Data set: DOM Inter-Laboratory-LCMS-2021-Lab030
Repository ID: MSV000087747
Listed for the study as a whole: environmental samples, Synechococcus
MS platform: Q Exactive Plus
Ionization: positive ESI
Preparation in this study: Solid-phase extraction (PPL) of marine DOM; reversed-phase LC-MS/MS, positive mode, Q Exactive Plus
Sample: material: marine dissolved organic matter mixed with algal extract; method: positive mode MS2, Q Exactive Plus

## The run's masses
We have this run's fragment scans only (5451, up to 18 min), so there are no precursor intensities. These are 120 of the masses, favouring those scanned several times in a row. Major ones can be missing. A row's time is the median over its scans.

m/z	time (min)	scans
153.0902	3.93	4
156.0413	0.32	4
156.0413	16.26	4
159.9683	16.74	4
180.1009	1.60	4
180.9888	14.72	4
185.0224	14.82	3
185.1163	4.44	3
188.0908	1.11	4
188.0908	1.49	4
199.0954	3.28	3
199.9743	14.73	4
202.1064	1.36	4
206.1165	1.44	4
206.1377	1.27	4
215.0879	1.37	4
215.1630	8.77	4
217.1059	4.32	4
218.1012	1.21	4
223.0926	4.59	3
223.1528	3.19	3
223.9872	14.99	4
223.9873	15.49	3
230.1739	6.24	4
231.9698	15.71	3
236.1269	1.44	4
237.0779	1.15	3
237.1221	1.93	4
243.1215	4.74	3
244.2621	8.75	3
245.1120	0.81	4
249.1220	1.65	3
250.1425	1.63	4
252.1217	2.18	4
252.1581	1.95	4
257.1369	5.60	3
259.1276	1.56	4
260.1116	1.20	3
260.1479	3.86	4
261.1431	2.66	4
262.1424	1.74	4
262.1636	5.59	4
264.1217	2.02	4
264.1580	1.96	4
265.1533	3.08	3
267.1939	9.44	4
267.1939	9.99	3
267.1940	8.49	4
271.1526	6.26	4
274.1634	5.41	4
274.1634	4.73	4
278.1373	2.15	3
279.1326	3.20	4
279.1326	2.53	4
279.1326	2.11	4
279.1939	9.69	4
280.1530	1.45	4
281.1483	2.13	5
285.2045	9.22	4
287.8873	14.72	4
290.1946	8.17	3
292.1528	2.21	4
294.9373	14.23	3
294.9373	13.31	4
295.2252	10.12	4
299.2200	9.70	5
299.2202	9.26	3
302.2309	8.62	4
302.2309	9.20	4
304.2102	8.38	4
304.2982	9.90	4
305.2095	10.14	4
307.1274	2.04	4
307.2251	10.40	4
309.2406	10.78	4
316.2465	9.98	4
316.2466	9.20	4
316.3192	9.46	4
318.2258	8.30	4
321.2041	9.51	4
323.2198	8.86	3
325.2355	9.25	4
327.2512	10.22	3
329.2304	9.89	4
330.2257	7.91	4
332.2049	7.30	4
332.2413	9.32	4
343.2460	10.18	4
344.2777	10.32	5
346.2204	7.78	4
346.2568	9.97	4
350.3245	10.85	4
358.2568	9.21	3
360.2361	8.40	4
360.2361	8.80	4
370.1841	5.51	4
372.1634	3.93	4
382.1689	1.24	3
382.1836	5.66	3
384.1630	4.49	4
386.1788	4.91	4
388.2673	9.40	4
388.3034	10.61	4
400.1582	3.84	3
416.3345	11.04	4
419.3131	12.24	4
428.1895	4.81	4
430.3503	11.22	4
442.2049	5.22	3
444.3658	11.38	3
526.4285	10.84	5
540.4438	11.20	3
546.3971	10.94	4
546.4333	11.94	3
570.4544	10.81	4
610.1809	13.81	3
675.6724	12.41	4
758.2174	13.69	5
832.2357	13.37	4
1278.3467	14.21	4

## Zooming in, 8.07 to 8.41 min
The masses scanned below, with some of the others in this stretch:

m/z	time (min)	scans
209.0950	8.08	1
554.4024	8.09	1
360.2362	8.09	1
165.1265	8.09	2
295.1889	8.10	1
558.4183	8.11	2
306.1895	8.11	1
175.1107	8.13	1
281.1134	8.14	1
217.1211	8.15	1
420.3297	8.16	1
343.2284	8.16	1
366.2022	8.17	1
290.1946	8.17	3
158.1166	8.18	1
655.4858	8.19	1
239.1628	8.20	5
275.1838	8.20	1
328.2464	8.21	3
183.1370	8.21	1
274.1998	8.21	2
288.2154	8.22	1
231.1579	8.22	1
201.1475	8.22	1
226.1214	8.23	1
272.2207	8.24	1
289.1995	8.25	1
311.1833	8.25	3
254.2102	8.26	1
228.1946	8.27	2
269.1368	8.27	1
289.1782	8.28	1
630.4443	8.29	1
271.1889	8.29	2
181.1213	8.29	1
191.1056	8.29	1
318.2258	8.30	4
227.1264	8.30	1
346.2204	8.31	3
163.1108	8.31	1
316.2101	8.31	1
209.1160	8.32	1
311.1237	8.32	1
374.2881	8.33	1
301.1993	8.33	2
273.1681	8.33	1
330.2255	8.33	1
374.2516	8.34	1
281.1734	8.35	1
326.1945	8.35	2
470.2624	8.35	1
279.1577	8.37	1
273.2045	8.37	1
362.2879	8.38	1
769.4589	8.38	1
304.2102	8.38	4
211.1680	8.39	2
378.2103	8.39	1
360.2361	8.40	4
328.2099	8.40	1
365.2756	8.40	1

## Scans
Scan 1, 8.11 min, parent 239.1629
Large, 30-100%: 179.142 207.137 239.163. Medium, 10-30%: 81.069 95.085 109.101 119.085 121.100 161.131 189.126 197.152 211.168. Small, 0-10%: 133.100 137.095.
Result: The ion is C14H23O3+.
Annotated peaks:
- m/z 239.163 C14H23O3+ (precursor)
- m/z 211.168 C13H23O2+ loss of CO
- m/z 207.137 C13H19O2+ loss of CH4O
- m/z 197.152 C12H21O2+ loss of C2H2O
- m/z 189.126 C13H17O+
- m/z 179.142 C12H19O+ loss of C2H4O2
- m/z 161.131 C12H17+ loss of C2H6O3
- m/z 137.095 C9H13O+ loss of C5H10O2
- m/z 133.100 C10H13+ loss of C4H10O3
- m/z 119.085 C9H11+ loss of C5H12O3
- m/z 109.101 C8H13+ loss of C6H10O3
- m/z 95.085 C7H11+ loss of C7H12O3
- m/z 81.069 C6H9+ loss of C8H14O3

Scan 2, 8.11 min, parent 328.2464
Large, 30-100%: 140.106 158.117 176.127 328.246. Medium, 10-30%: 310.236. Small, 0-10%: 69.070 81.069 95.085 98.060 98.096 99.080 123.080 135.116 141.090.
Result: [M+H]+ of C18H33NO4; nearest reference CC(C)CC1NC(=O)CCCCCCCC(C)OC(=O)CC1O, or a close isomer.
Annotated peaks:
- m/z 328.246 C18H34NO4+ (precursor)
- m/z 310.236 C18H32NO3+ loss of H2O
- m/z 176.127 C8H18NO3+ loss of C10H16O
- m/z 158.117 C8H16NO2+ loss of C10H18O2
- m/z 140.106 C8H14NO+ loss of C10H20O3
- m/z 135.116 C10H15+ loss of C8H19NO4
- m/z 123.080 C8H11O+

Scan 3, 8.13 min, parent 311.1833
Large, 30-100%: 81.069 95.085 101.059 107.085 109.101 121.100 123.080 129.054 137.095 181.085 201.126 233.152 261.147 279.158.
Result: The ion is C17H27O5+.
Annotated peaks:
- m/z 279.158 C16H23O4+ loss of CH4O
- m/z 261.147 C16H21O3+
- m/z 233.152 C15H21O2+ loss of C2H6O3
- m/z 201.126 C14H17O+
- m/z 181.085 C10H13O3+ loss of C7H14O2
- m/z 137.095 C9H13O+ loss of C8H14O4
- m/z 129.054 C6H9O3+ loss of C11H18O2
- m/z 123.080 C8H11O+ loss of C9H16O4
- m/z 109.101 C8H13+
- m/z 107.085 C8H11+
- m/z 101.059 C5H9O2+
- m/z 95.085 C7H11+
- m/z 81.069 C6H9+

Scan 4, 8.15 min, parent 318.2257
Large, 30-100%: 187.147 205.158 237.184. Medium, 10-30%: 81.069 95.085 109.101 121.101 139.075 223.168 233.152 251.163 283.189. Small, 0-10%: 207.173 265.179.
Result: The ion is C16H32NO5+.
Annotated peaks:
- m/z 283.189 C16H27O4+ loss of H2O + NH3
- m/z 265.179 C16H25O3+ loss of 2 H2O + NH3
- m/z 251.163 C15H23O3+
- m/z 237.184 C15H25O2+
- m/z 233.152 C15H21O2+
- m/z 223.168 C14H23O2+
- m/z 207.173 C14H23O+
- m/z 205.158 C14H21O+
- m/z 187.147 C14H19+
- m/z 139.075 C8H11O2+
- m/z 109.101 C8H13+
- m/z 95.085 C7H11+
- m/z 81.069 C6H9+

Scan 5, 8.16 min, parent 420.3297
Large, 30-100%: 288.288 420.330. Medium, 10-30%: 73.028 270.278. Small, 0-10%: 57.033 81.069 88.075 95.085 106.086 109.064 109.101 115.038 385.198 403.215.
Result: Best ion formula, uncertain: C22H46NO6+.
Annotated peaks:
- m/z 420.330 C22H46NO6+ (precursor)
- m/z 288.288 C17H38NO2+ loss of C5H8O4
- m/z 270.278 C17H36NO+ loss of C5H10O5
- m/z 106.086 C4H12NO2+
- m/z 88.075 C4H10NO+
- m/z 73.028 C3H5O2+
- m/z 57.033 C3H5O+

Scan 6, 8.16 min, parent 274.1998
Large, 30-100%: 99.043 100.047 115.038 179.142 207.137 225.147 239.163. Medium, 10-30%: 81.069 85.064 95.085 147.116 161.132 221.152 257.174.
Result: The ion is C14H28NO4+.
Annotated peaks:
- m/z 257.174 C14H25O4+ loss of NH3
- m/z 239.163 C14H23O3+ loss of H2O + NH3
- m/z 225.147 C13H21O3+
- m/z 221.152 C14H21O2+ loss of 2 H2O + NH3
- m/z 207.137 C13H19O2+
- m/z 179.142 C12H19O+
- m/z 161.132 C12H17+
- m/z 147.116 C11H15+
- m/z 115.038 C5H7O3+ loss of C9H21NO
- m/z 99.043 C5H7O2+ loss of C9H21NO2
- m/z 95.085 C7H11+ loss of C7H17NO4
- m/z 85.064 C5H9O+ loss of C9H19NO3
- m/z 81.069 C6H9+ loss of C8H19NO4

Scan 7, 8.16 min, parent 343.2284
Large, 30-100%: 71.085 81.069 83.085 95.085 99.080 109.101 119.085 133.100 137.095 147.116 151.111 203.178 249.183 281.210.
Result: Candidate ion formulas, none certain: C19H35O3S+ 0.57. If C19H35O3S+: assigned ions: 281.210 C17H29O3+, 249.183 C16H25O2+, 203.178 C15H23+, 151.111 C10H15O+, 147.116 C11H15+, 137.095 C9H13O+, 133.100 C10H13+, 119.085 C9H11+, 109.101 C8H13+, 99.080 C6H11O+, 95.085 C7H11+, 83.085 C6H11+, 81.069 C6H9+, 71.085 C5H11+. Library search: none.

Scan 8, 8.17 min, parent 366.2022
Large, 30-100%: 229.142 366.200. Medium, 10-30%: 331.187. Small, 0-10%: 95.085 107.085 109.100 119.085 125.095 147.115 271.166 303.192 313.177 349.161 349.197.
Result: Appears at about the same time as scan 2, and together they fit one molecule, C18H33NO4, as [M+H]+ there and [M+K]+ here. Without that clue: By mass alone: 125.095 C8H13O+, 119.085 C9H11+, 109.100 C8H13+, 107.085 C8H11+, 95.085 C7H11+. Formula: undetermined. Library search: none.

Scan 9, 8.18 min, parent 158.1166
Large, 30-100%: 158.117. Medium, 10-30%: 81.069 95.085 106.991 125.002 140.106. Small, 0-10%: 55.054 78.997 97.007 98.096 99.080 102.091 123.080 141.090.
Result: The ion is C8H16NO2+.
Annotated peaks:
- m/z 158.117 C8H16NO2+ (precursor)
- m/z 141.090 C8H13O2+ loss of NH3
- m/z 140.106 C8H14NO+ loss of H2O
- m/z 123.080 C8H11O+ loss of H2O + NH3
- m/z 102.091 C5H12NO+ loss of C3H4O
- m/z 99.080 C6H11O+ loss of C2H5NO
- m/z 98.096 C6H12N+ loss of C2H4O2
- m/z 95.085 C7H11+ loss of CH5NO2
- m/z 81.069 C6H9+ loss of C2H7NO2
- m/z 55.054 C4H7+ loss of C4H9NO2

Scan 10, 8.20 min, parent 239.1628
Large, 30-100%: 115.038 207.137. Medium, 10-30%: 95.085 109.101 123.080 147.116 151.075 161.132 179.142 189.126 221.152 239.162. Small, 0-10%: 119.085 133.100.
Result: The ion is C14H23O3+.
Annotated peaks:
- m/z 239.162 C14H23O3+ (precursor)
- m/z 221.152 C14H21O2+ loss of H2O
- m/z 207.137 C13H19O2+ loss of CH4O
- m/z 189.126 C13H17O+
- m/z 179.142 C12H19O+ loss of C2H4O2
- m/z 161.132 C12H17+ loss of C2H6O3
- m/z 151.075 C9H11O2+ loss of C5H12O
- m/z 147.116 C11H15+ loss of C3H8O3
- m/z 133.100 C10H13+ loss of C4H10O3
- m/z 123.080 C8H11O+ loss of C6H12O2
- m/z 119.085 C9H11+ loss of C5H12O3
- m/z 115.038 C5H7O3+ loss of C9H16
- m/z 109.101 C8H13+ loss of C6H10O3
- m/z 95.085 C7H11+ loss of C7H12O3

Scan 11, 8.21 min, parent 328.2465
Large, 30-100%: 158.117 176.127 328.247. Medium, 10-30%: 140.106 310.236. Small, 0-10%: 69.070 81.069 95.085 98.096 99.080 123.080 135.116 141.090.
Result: Level 3: C18H33NO4 | [M+H]+ | CC(C)CC1NC(=O)CCCCCCCC(C)OC(=O)CC1O or isomer.
Annotated peaks:
- m/z 328.247 C18H34NO4+ (precursor)
- m/z 310.236 C18H32NO3+ loss of H2O
- m/z 176.127 C8H18NO3+ loss of C10H16O
- m/z 158.117 C8H16NO2+ loss of C10H18O2
- m/z 140.106 C8H14NO+ loss of C10H20O3
- m/z 135.116 C10H15+ loss of C8H19NO4
- m/z 123.080 C8H11O+

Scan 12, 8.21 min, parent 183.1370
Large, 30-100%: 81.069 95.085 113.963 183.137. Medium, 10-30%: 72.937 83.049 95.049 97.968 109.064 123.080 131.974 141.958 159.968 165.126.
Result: The ion is C11H19O2+. This scan alone may not settle the call.
Annotated peaks:
- m/z 183.137 C11H19O2+ (precursor)
- m/z 165.126 C11H17O+ loss of H2O
- m/z 123.080 C8H11O+ loss of C3H8O
- m/z 109.064 C7H9O+ loss of C4H10O
- m/z 95.085 C7H11+ loss of C4H8O2
- m/z 95.049 C6H7O+ loss of C5H12O
- m/z 83.049 C5H7O+ loss of C6H12O
- m/z 81.069 C6H9+ loss of C5H10O2

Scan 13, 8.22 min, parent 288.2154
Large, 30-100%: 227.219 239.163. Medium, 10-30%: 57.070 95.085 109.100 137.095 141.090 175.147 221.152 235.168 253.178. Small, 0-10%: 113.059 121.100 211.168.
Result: Likely formula C15H26O4 ([M+NH4]+, ion C15H30NO4+).
Annotated peaks:
- m/z 253.178 C15H25O3+ loss of H2O + NH3
- m/z 239.163 C14H23O3+
- m/z 235.168 C15H23O2+ loss of 2 H2O + NH3
- m/z 221.152 C14H21O2+
- m/z 211.168 C13H23O2+ loss of C2H7NO2
- m/z 175.147 C13H19+
- m/z 141.090 C8H13O2+ loss of C7H17NO2
- m/z 137.095 C9H13O+
- m/z 113.059 C6H9O2+ loss of C9H21NO2
- m/z 109.100 C8H13+ loss of C7H17NO4
- m/z 95.085 C7H11+ loss of C8H19NO4
- m/z 57.070 C4H9+

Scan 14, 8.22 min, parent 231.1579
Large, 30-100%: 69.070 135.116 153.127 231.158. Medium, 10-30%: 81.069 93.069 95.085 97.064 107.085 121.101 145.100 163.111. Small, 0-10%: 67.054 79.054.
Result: Tentatively 11-methoxy-11-oxoundecanoic acid, COC(=O)CCCCCCCCCC(=O)O or a related isomer (C12H22O4, [M+H]+).
Chance of each structure for C12H22O4 [M+H]+:
- 11-methoxy-11-oxoundecanoic acid, COC(=O)CCCCCCCCCC(=O)O, p=0.11
- Dodecanedioic acid, O=C(O)CCCCCCCCCCC(=O)O, p=0.11
- not listed, p=0.78
Annotated peaks:
- m/z 231.158 C12H23O4+ (precursor)
- m/z 163.111 C11H15O+
- m/z 153.127 C10H17O+ loss of C2H6O3
- m/z 145.100 C11H13+
- m/z 135.116 C10H15+
- m/z 107.085 C8H11+
- m/z 97.064 C6H9O+ loss of C6H14O3
- m/z 95.085 C7H11+ loss of C5H12O4
- m/z 93.069 C7H9+
- m/z 81.069 C6H9+ loss of C6H14O4
- m/z 79.054 C6H7+
- m/z 69.070 C5H9+ loss of C7H14O4
- m/z 67.054 C5H7+ loss of C7H16O4

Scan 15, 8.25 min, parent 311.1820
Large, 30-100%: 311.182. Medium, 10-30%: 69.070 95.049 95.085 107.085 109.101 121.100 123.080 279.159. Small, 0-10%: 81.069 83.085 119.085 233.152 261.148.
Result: Likely formula C15H28O5 ([M+Na]+, ion C15H28NaO5+). This ion alone may not settle the call.
Annotated peaks:
- m/z 311.182 C15H28NaO5+ (precursor)
- m/z 233.152 C15H21O2+
- m/z 123.080 C8H11O+
- m/z 119.085 C9H11+
- m/z 109.101 C8H13+
- m/z 107.085 C8H11+
- m/z 95.085 C7H11+
- m/z 95.049 C6H7O+
- m/z 83.085 C6H11+
- m/z 81.069 C6H9+
- m/z 69.070 C5H9+

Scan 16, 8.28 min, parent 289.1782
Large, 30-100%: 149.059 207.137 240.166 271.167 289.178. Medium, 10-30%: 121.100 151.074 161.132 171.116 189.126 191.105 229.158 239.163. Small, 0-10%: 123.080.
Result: The ion is C18H25O3+.
Annotated peaks:
- m/z 289.178 C18H25O3+ (precursor)
- m/z 271.167 C18H23O2+ loss of H2O
- m/z 239.163 C14H23O3+ loss of C4H2
- m/z 229.158 C16H21O+ loss of C2H4O2
- m/z 207.137 C13H19O2+ loss of C5H6O
- m/z 191.105 C12H15O2+ loss of C6H10O
- m/z 189.126 C13H17O+ loss of C5H8O2
- m/z 171.116 C13H15+ loss of C5H10O3
- m/z 161.132 C12H17+ loss of C6H8O3
- m/z 151.074 C9H11O2+ loss of C9H14O
- m/z 149.059 C9H9O2+ loss of C9H16O
- m/z 123.080 C8H11O+ loss of C10H14O2

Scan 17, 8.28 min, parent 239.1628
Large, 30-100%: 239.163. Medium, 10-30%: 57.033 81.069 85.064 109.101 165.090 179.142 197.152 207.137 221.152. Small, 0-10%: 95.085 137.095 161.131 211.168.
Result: Level 3: related to the [M+H]+ ion of Methyl jasmonate, CCC=CCC1C(=O)CCC1CC(=O)OC, with +CH2 (+14.0157 Da). Ion C14H23O3+, neutral C14H22O3. Treat the relationship as a lead only.
Annotated peaks:
- m/z 239.163 C14H23O3+ (precursor)
- m/z 221.152 C14H21O2+ loss of H2O
- m/z 207.137 C13H19O2+ loss of CH4O
- m/z 179.142 C12H19O+ loss of C2H4O2
- m/z 165.090 C10H13O2+ loss of C4H10O
- m/z 161.131 C12H17+ loss of C2H6O3
- m/z 137.095 C9H13O+ loss of C5H10O2
- m/z 109.101 C8H13+ loss of C6H10O3
- m/z 95.085 C7H11+ loss of C7H12O3
- m/z 85.064 C5H9O+ loss of C9H14O2
- m/z 81.069 C6H9+ loss of C8H14O3
- m/z 57.033 C3H5O+ loss of C11H18O2

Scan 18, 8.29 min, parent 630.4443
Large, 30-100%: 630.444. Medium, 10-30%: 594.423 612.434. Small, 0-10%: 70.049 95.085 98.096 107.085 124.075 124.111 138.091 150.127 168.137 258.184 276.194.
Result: Likely formula C36H59N3O6 ([M+H]+, ion C36H60N3O6+).
Annotated peaks:
- m/z 630.444 C36H60N3O6+ (precursor)
- m/z 612.434 C36H58N3O5+ loss of H2O
- m/z 594.423 C36H56N3O4+ loss of 2 H2O
- m/z 276.194 C17H26NO2+
- m/z 258.184 C17H24NO+
- m/z 168.137 C10H18NO+
- m/z 150.127 C10H16N+
- m/z 138.091 C8H12NO+
- m/z 124.111 C8H14N+
- m/z 124.075 C7H10NO+
- m/z 107.085 C8H11+
- m/z 98.096 C6H12N+
- m/z 95.085 C7H11+

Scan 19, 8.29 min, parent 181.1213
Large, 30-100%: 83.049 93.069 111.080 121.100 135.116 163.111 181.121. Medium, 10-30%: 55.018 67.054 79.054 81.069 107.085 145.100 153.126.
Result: The ion is C11H17O2+.
Annotated peaks:
- m/z 181.121 C11H17O2+ (precursor)
- m/z 163.111 C11H15O+ loss of H2O
- m/z 153.126 C10H17O+ loss of CO
- m/z 145.100 C11H13+ loss of 2 H2O
- m/z 135.116 C10H15+ loss of CH2O2
- m/z 111.080 C7H11O+ loss of C4H6O
- m/z 107.085 C8H11+ loss of C3H6O2
- m/z 93.069 C7H9+ loss of C4H8O2
- m/z 83.049 C5H7O+ loss of C6H10O
- m/z 81.069 C6H9+ loss of C5H8O2
- m/z 79.054 C6H7+ loss of C5H10O2
- m/z 67.054 C5H7+ loss of C6H10O2
- m/z 55.018 C3H3O+ loss of C8H14O

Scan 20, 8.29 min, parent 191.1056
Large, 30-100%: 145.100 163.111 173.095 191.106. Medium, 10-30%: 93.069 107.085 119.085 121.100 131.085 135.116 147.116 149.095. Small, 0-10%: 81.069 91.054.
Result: The ion is C12H15O2+.
Annotated peaks:
- m/z 191.106 C12H15O2+ (precursor)
- m/z 173.095 C12H13O+ loss of H2O
- m/z 163.111 C11H15O+ loss of CO
- m/z 149.095 C10H13O+ loss of C2H2O
- m/z 147.116 C11H15+ loss of CO2
- m/z 145.100 C11H13+ loss of CH2O2
- m/z 135.116 C10H15+ loss of C2O2
- m/z 131.085 C10H11+ loss of C2H4O2
- m/z 119.085 C9H11+ loss of C3H4O2
- m/z 107.085 C8H11+ loss of C4H4O2
- m/z 93.069 C7H9+ loss of C5H6O2
- m/z 91.054 C7H7+ loss of C5H8O2
- m/z 81.069 C6H9+ loss of C6H6O2

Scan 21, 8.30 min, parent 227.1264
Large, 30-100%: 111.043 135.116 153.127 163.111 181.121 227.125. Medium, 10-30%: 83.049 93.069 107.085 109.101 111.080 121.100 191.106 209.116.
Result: The ion is C12H19O4+.
Annotated peaks:
- m/z 227.125 C12H19O4+ (precursor)
- m/z 209.116 C12H17O3+ loss of H2O
- m/z 191.106 C12H15O2+ loss of 2 H2O
- m/z 181.121 C11H17O2+ loss of CH2O2
- m/z 163.111 C11H15O+ loss of CH2O2 + H2O
- m/z 153.127 C10H17O+ loss of C2H2O3
- m/z 135.116 C10H15+ loss of C2H4O4
- m/z 111.080 C7H11O+ loss of C5H8O3
- m/z 111.043 C6H7O2+ loss of C6H12O2
- m/z 109.101 C8H13+ loss of C4H6O4
- m/z 107.085 C8H11+ loss of C4H8O4
- m/z 93.069 C7H9+ loss of C5H10O4
- m/z 83.049 C5H7O+ loss of C7H12O3

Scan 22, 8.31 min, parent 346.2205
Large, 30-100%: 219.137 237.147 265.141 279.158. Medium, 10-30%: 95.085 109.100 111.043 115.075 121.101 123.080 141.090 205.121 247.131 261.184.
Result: Likely formula C17H28O6 ([M+NH4]+, ion C17H32NO6+).
Annotated peaks:
- m/z 279.158 C16H23O4+
- m/z 247.131 C15H19O3+
- m/z 237.147 C14H21O3+
- m/z 219.137 C14H19O2+
- m/z 141.090 C8H13O2+
- m/z 123.080 C8H11O+
- m/z 115.075 C6H11O2+
- m/z 111.043 C6H7O2+
- m/z 109.100 C8H13+
- m/z 95.085 C7H11+

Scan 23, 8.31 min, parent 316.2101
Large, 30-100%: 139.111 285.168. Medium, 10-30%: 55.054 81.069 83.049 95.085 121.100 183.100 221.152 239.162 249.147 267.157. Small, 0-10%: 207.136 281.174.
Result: The ion is C16H30NO5+.
Annotated peaks:
- m/z 285.168 C15H25O5+ loss of CH5N
- m/z 281.174 C16H25O4+ loss of H2O + NH3
- m/z 267.157 C15H23O4+
- m/z 249.147 C15H21O3+
- m/z 239.162 C14H23O3+ loss of C2H7NO2
- m/z 221.152 C14H21O2+
- m/z 207.136 C13H19O2+
- m/z 183.100 C10H15O3+ loss of C6H15NO2
- m/z 139.111 C9H15O+ loss of C7H15NO4
- m/z 95.085 C7H11+
- m/z 83.049 C5H7O+
- m/z 81.069 C6H9+
- m/z 55.054 C4H7+

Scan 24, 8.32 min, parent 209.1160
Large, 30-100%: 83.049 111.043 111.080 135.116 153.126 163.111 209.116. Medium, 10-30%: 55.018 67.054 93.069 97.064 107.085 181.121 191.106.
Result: The ion is C12H17O3+.
Annotated peaks:
- m/z 209.116 C12H17O3+ (precursor)
- m/z 191.106 C12H15O2+ loss of H2O
- m/z 181.121 C11H17O2+ loss of CO
- m/z 163.111 C11H15O+ loss of CH2O2
- m/z 153.126 C10H17O+ loss of C2O2
- m/z 135.116 C10H15+ loss of C2H2O3
- m/z 111.080 C7H11O+ loss of C5H6O2
- m/z 111.043 C6H7O2+ loss of C6H10O
- m/z 107.085 C8H11+ loss of C4H6O3
- m/z 97.064 C6H9O+ loss of C6H8O2
- m/z 93.069 C7H9+ loss of C5H8O3
- m/z 83.049 C5H7O+ loss of C7H10O2
- m/z 67.054 C5H7+ loss of C7H10O3
- m/z 55.018 C3H3O+ loss of C9H14O2

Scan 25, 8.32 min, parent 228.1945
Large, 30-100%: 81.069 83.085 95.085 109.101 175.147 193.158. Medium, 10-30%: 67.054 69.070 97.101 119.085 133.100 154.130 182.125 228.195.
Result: The ion is C13H26NO2+. Class: Fatty Acyls.
Annotated peaks:
- m/z 228.195 C13H26NO2+ (precursor)
- m/z 193.158 C13H21O+ loss of H2O + NH3
- m/z 175.147 C13H19+ loss of 2 H2O + NH3
- m/z 133.100 C10H13+
- m/z 119.085 C9H11+
- m/z 109.101 C8H13+ loss of C5H13NO2
- m/z 97.101 C7H13+ loss of C6H13NO2
- m/z 95.085 C7H11+ loss of C6H15NO2
- m/z 83.085 C6H11+ loss of C7H15NO2
- m/z 81.069 C6H9+ loss of C7H17NO2
- m/z 69.070 C5H9+ loss of C8H17NO2
- m/z 67.054 C5H7+ loss of C8H19NO2

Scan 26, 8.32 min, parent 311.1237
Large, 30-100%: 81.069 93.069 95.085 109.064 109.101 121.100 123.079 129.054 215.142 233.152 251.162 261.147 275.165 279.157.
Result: By mass alone: 129.054 C6H9O3+, 123.079 C8H11O+, 109.101 C8H13+, 109.064 C7H9O+, 95.085 C7H11+, 93.069 C7H9+, 81.069 C6H9+. Formula: undetermined. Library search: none.

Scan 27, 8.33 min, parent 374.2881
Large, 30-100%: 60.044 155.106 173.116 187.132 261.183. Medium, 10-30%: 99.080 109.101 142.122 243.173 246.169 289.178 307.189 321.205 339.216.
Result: Best ion formula, uncertain: C20H40NO5+.
Annotated peaks:
- m/z 261.183 C17H25O2+
- m/z 246.169 C12H24NO4+ loss of C8H16O
- m/z 243.173 C17H23O+
- m/z 187.132 C10H19O3+ loss of C10H21NO2
- m/z 173.116 C9H17O3+
- m/z 155.106 C9H15O2+
- m/z 142.122 C8H16NO+
- m/z 109.101 C8H13+
- m/z 99.080 C6H11O+
- m/z 60.044 C2H6NO+

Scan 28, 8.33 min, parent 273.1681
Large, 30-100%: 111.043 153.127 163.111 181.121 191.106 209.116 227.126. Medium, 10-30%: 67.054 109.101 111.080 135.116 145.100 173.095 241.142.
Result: Likely formula C14H24O5 ([M+H]+, ion C14H25O5+).
Annotated peaks:
- m/z 241.142 C13H21O4+ loss of CH4O
- m/z 227.126 C12H19O4+ loss of C2H6O
- m/z 209.116 C12H17O3+
- m/z 191.106 C12H15O2+
- m/z 181.121 C11H17O2+ loss of C3H8O3
- m/z 173.095 C12H13O+
- m/z 163.111 C11H15O+
- m/z 153.127 C10H17O+ loss of C4H8O4
- m/z 145.100 C11H13+
- m/z 135.116 C10H15+ loss of C4H10O5
- m/z 111.080 C7H11O+ loss of C7H14O4
- m/z 111.043 C6H7O2+ loss of C8H18O3
- m/z 109.101 C8H13+ loss of C6H12O5
- m/z 67.054 C5H7+

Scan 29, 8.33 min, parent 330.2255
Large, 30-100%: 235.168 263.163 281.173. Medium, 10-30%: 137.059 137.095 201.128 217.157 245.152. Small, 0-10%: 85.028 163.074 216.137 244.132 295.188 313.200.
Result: Likely formula C17H28O5 ([M+NH4]+, ion C17H32NO5+).
Annotated peaks:
- m/z 295.188 C17H27O4+ loss of H2O + NH3
- m/z 281.173 C16H25O4+
- m/z 263.163 C16H23O3+
- m/z 245.152 C16H21O2+
- m/z 235.168 C15H23O2+
- m/z 217.157 C15H21O+
- m/z 216.137 C14H18NO+
- m/z 163.074 C10H11O2+
- m/z 137.095 C9H13O+ loss of C8H19NO4
- m/z 137.059 C8H9O2+
- m/z 85.028 C4H5O2+

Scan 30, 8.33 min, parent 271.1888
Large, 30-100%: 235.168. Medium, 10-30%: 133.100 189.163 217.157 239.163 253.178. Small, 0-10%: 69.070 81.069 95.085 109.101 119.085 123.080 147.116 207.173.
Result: Tentatively the lipid FA 15:2;O2 (C15H26O4, [M+H]+).
Annotated peaks:
- m/z 253.178 C15H25O3+ loss of H2O
- m/z 239.163 C14H23O3+ loss of CH4O
- m/z 235.168 C15H23O2+ loss of 2 H2O
- m/z 217.157 C15H21O+ loss of 3 H2O
- m/z 207.173 C14H23O+ loss of CH2O2 + H2O
- m/z 189.163 C14H21+
- m/z 147.116 C11H15+
- m/z 133.100 C10H13+
- m/z 123.080 C8H11O+ loss of C7H16O3
- m/z 119.085 C9H11+
- m/z 109.101 C8H13+ loss of C7H14O4
- m/z 95.085 C7H11+ loss of C8H16O4
- m/z 81.069 C6H9+ loss of C9H18O4
- m/z 69.070 C5H9+

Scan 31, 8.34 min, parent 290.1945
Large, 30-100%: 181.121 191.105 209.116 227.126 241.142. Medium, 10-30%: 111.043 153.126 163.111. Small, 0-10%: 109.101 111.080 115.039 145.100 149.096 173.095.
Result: Likely formula C14H24O5 ([M+NH4]+, ion C14H28NO5+).
Annotated peaks:
- m/z 241.142 C13H21O4+
- m/z 227.126 C12H19O4+
- m/z 209.116 C12H17O3+
- m/z 191.105 C12H15O2+
- m/z 181.121 C11H17O2+
- m/z 173.095 C12H13O+
- m/z 163.111 C11H15O+
- m/z 153.126 C10H17O+ loss of C4H11NO4
- m/z 111.043 C6H7O2+
- m/z 109.101 C8H13+ loss of C6H15NO5

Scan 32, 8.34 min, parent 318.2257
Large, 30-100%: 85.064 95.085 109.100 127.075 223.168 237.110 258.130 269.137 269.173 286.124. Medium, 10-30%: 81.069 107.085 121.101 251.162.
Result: Likely formula C16H28O5 ([M+NH4]+, ion C16H32NO5+). This scan alone may not settle the call.
Annotated peaks:
- m/z 269.173 C15H25O4+
- m/z 251.162 C15H23O3+
- m/z 223.168 C14H23O2+
- m/z 127.075 C7H11O2+ loss of C9H21NO3
- m/z 109.100 C8H13+
- m/z 107.085 C8H11+
- m/z 95.085 C7H11+
- m/z 85.064 C5H9O+
- m/z 81.069 C6H9+

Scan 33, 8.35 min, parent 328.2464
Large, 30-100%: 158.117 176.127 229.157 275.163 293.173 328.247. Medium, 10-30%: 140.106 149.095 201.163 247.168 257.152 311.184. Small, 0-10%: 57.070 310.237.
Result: [M+H]+ of C18H33NO4; probably CC(C)CC1NC(=O)CCCCCCCC(C)OC(=O)CC1O or a near isomer.
Annotated peaks:
- m/z 328.247 C18H34NO4+ (precursor)
- m/z 310.237 C18H32NO3+ loss of H2O
- m/z 247.168 C16H23O2+
- m/z 229.157 C16H21O+
- m/z 201.163 C15H21+
- m/z 176.127 C8H18NO3+ loss of C10H16O
- m/z 158.117 C8H16NO2+ loss of C10H18O2
- m/z 149.095 C10H13O+
- m/z 140.106 C8H14NO+ loss of C10H20O3
- m/z 57.070 C4H9+

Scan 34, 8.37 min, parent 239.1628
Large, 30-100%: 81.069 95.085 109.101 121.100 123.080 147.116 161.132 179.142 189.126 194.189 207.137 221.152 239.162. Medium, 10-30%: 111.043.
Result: The ion is C14H23O3+.
Annotated peaks:
- m/z 239.162 C14H23O3+ (precursor)
- m/z 221.152 C14H21O2+ loss of H2O
- m/z 207.137 C13H19O2+ loss of CH4O
- m/z 189.126 C13H17O+
- m/z 179.142 C12H19O+ loss of C2H4O2
- m/z 161.132 C12H17+ loss of C2H6O3
- m/z 147.116 C11H15+ loss of C3H8O3
- m/z 123.080 C8H11O+ loss of C6H12O2
- m/z 111.043 C6H7O2+ loss of C8H16O
- m/z 109.101 C8H13+ loss of C6H10O3
- m/z 95.085 C7H11+ loss of C7H12O3
- m/z 81.069 C6H9+ loss of C8H14O3

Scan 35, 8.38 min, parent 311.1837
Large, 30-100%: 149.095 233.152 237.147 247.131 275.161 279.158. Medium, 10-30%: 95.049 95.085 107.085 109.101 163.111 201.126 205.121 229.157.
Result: Comes out with scan 22, and the two masses fit one molecule, C17H28O6, as [M+NH4]+ there and [M+H-H2O]+ here. The ion is then C17H27O5+.
Annotated peaks:
- m/z 279.158 C16H23O4+ loss of CH4O
- m/z 247.131 C15H19O3+
- m/z 237.147 C14H21O3+ loss of C3H6O2
- m/z 233.152 C15H21O2+ loss of C2H6O3
- m/z 229.157 C16H21O+
- m/z 205.121 C13H17O2+ loss of C4H10O3
- m/z 201.126 C14H17O+
- m/z 163.111 C11H15O+ loss of C6H12O4
- m/z 149.095 C10H13O+ loss of C7H14O4
- m/z 109.101 C8H13+
- m/z 107.085 C8H11+
- m/z 95.085 C7H11+
- m/z 95.049 C6H7O+

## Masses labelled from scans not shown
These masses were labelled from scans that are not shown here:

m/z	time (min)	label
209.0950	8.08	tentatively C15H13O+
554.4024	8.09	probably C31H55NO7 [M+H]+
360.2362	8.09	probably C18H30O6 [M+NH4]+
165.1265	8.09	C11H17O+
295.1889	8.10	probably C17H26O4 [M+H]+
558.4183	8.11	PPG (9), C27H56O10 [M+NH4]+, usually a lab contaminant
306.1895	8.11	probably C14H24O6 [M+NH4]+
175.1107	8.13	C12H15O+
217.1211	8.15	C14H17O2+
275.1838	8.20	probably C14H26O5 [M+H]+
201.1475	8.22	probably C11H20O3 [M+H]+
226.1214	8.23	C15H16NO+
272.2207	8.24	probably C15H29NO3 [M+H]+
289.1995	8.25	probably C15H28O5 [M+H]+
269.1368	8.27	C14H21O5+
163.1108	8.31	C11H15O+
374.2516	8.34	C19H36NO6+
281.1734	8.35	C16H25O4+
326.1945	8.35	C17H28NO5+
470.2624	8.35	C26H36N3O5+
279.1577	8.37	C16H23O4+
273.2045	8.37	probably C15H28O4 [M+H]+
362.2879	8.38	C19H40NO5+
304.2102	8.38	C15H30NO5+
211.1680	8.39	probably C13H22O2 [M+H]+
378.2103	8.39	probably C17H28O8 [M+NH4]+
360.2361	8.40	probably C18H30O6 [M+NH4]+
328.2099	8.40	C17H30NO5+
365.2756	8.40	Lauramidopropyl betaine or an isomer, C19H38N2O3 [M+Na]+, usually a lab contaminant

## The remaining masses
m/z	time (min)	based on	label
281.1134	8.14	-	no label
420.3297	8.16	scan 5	tentatively C22H46NO6+
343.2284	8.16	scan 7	no label
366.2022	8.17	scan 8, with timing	probably [M+K]+ of the molecule that gives 328.2464 (likely CC(C)CC1NC(=O)CCCCCCCC(C)OC(=O)CC1O or an isomer)
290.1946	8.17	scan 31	probably C14H24O5 [M+NH4]+
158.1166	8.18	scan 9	C8H16NO2+
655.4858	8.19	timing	probably [2M+H]+ of the molecule that gives 328.2464 (likely CC(C)CC1NC(=O)CCCCCCCC(C)OC(=O)CC1O or an isomer)
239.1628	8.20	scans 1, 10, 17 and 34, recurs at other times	probably C14H22O3 [M+H]+ (perhaps background, or a peak's tail)
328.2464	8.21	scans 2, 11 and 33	likely CC(C)CC1NC(=O)CCCCCCCC(C)OC(=O)CC1O or an isomer, C18H33NO4 [M+H]+
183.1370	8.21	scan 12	probably C11H19O2+
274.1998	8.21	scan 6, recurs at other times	C14H28NO4+ (perhaps background, or a peak's tail)
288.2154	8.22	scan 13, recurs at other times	probably C15H26O4 [M+NH4]+ (perhaps background, or a peak's tail)
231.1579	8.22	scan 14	tentatively 11-methoxy-11-oxoundecanoic acid or an isomer, C12H22O4 [M+H]+
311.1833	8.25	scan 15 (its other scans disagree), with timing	probably C15H28O5 [M+Na]+, though it may just be [M+H-H2O]+ of the molecule that gives 346.2204 (C17H28O6)
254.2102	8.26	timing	probably [M+H-H2O]+ of the molecule that gives 272.2207 (C15H29NO3)
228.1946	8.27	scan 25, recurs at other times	C13H26NO2+ (perhaps background, or a peak's tail)
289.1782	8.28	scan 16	C18H25O3+
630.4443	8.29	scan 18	probably C36H59N3O6 [M+H]+
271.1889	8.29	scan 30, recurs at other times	tentatively FA 15:2;O2, C15H26O4 [M+H]+ (perhaps background, or a peak's tail)
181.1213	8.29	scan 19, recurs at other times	C11H17O2+ (perhaps background, or a peak's tail)
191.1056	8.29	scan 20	C12H15O2+
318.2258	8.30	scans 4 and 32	probably C16H28O5 [M+NH4]+
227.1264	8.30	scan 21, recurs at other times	C12H19O4+ (perhaps background, or a peak's tail)
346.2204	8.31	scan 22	probably C17H28O6 [M+NH4]+
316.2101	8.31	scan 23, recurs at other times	C16H30NO5+ (perhaps background, or a peak's tail)
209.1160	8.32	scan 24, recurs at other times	C12H17O3+ (perhaps background, or a peak's tail)
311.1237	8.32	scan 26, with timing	probably [M+K]+ of the molecule that gives 273.1681 (C14H24O5)
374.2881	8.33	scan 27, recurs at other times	tentatively C20H40NO5+ (perhaps background, or a peak's tail)
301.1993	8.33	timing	probably [M+H]+ of the molecule that gives 318.2258 (C16H28O5)
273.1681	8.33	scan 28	probably C14H24O5 [M+H]+
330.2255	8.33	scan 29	probably C17H28O5 [M+NH4]+
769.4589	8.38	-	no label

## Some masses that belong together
- At 8.21 min, 3 masses probably come from one molecule, likely CC(C)CC1NC(=O)CCCCCCCC(C)OC(=O)CC1O or an isomer (C18H33NO4): 328.2464 [M+H]+, 366.2022 [M+K]+ and 655.4858 [2M+H]+.
- At 8.24 min, 2 masses probably come from one molecule, C15H29NO3: 272.2207 [M+H]+ and 254.2102 [M+H-H2O]+.
- At 8.30 min, 2 masses probably come from one molecule, C16H28O5: 318.2258 [M+NH4]+ and 301.1993 [M+H]+.
- At 8.33 min, 2 masses probably come from one molecule, C14H24O5: 273.1681 [M+H]+ and 311.1237 [M+K]+.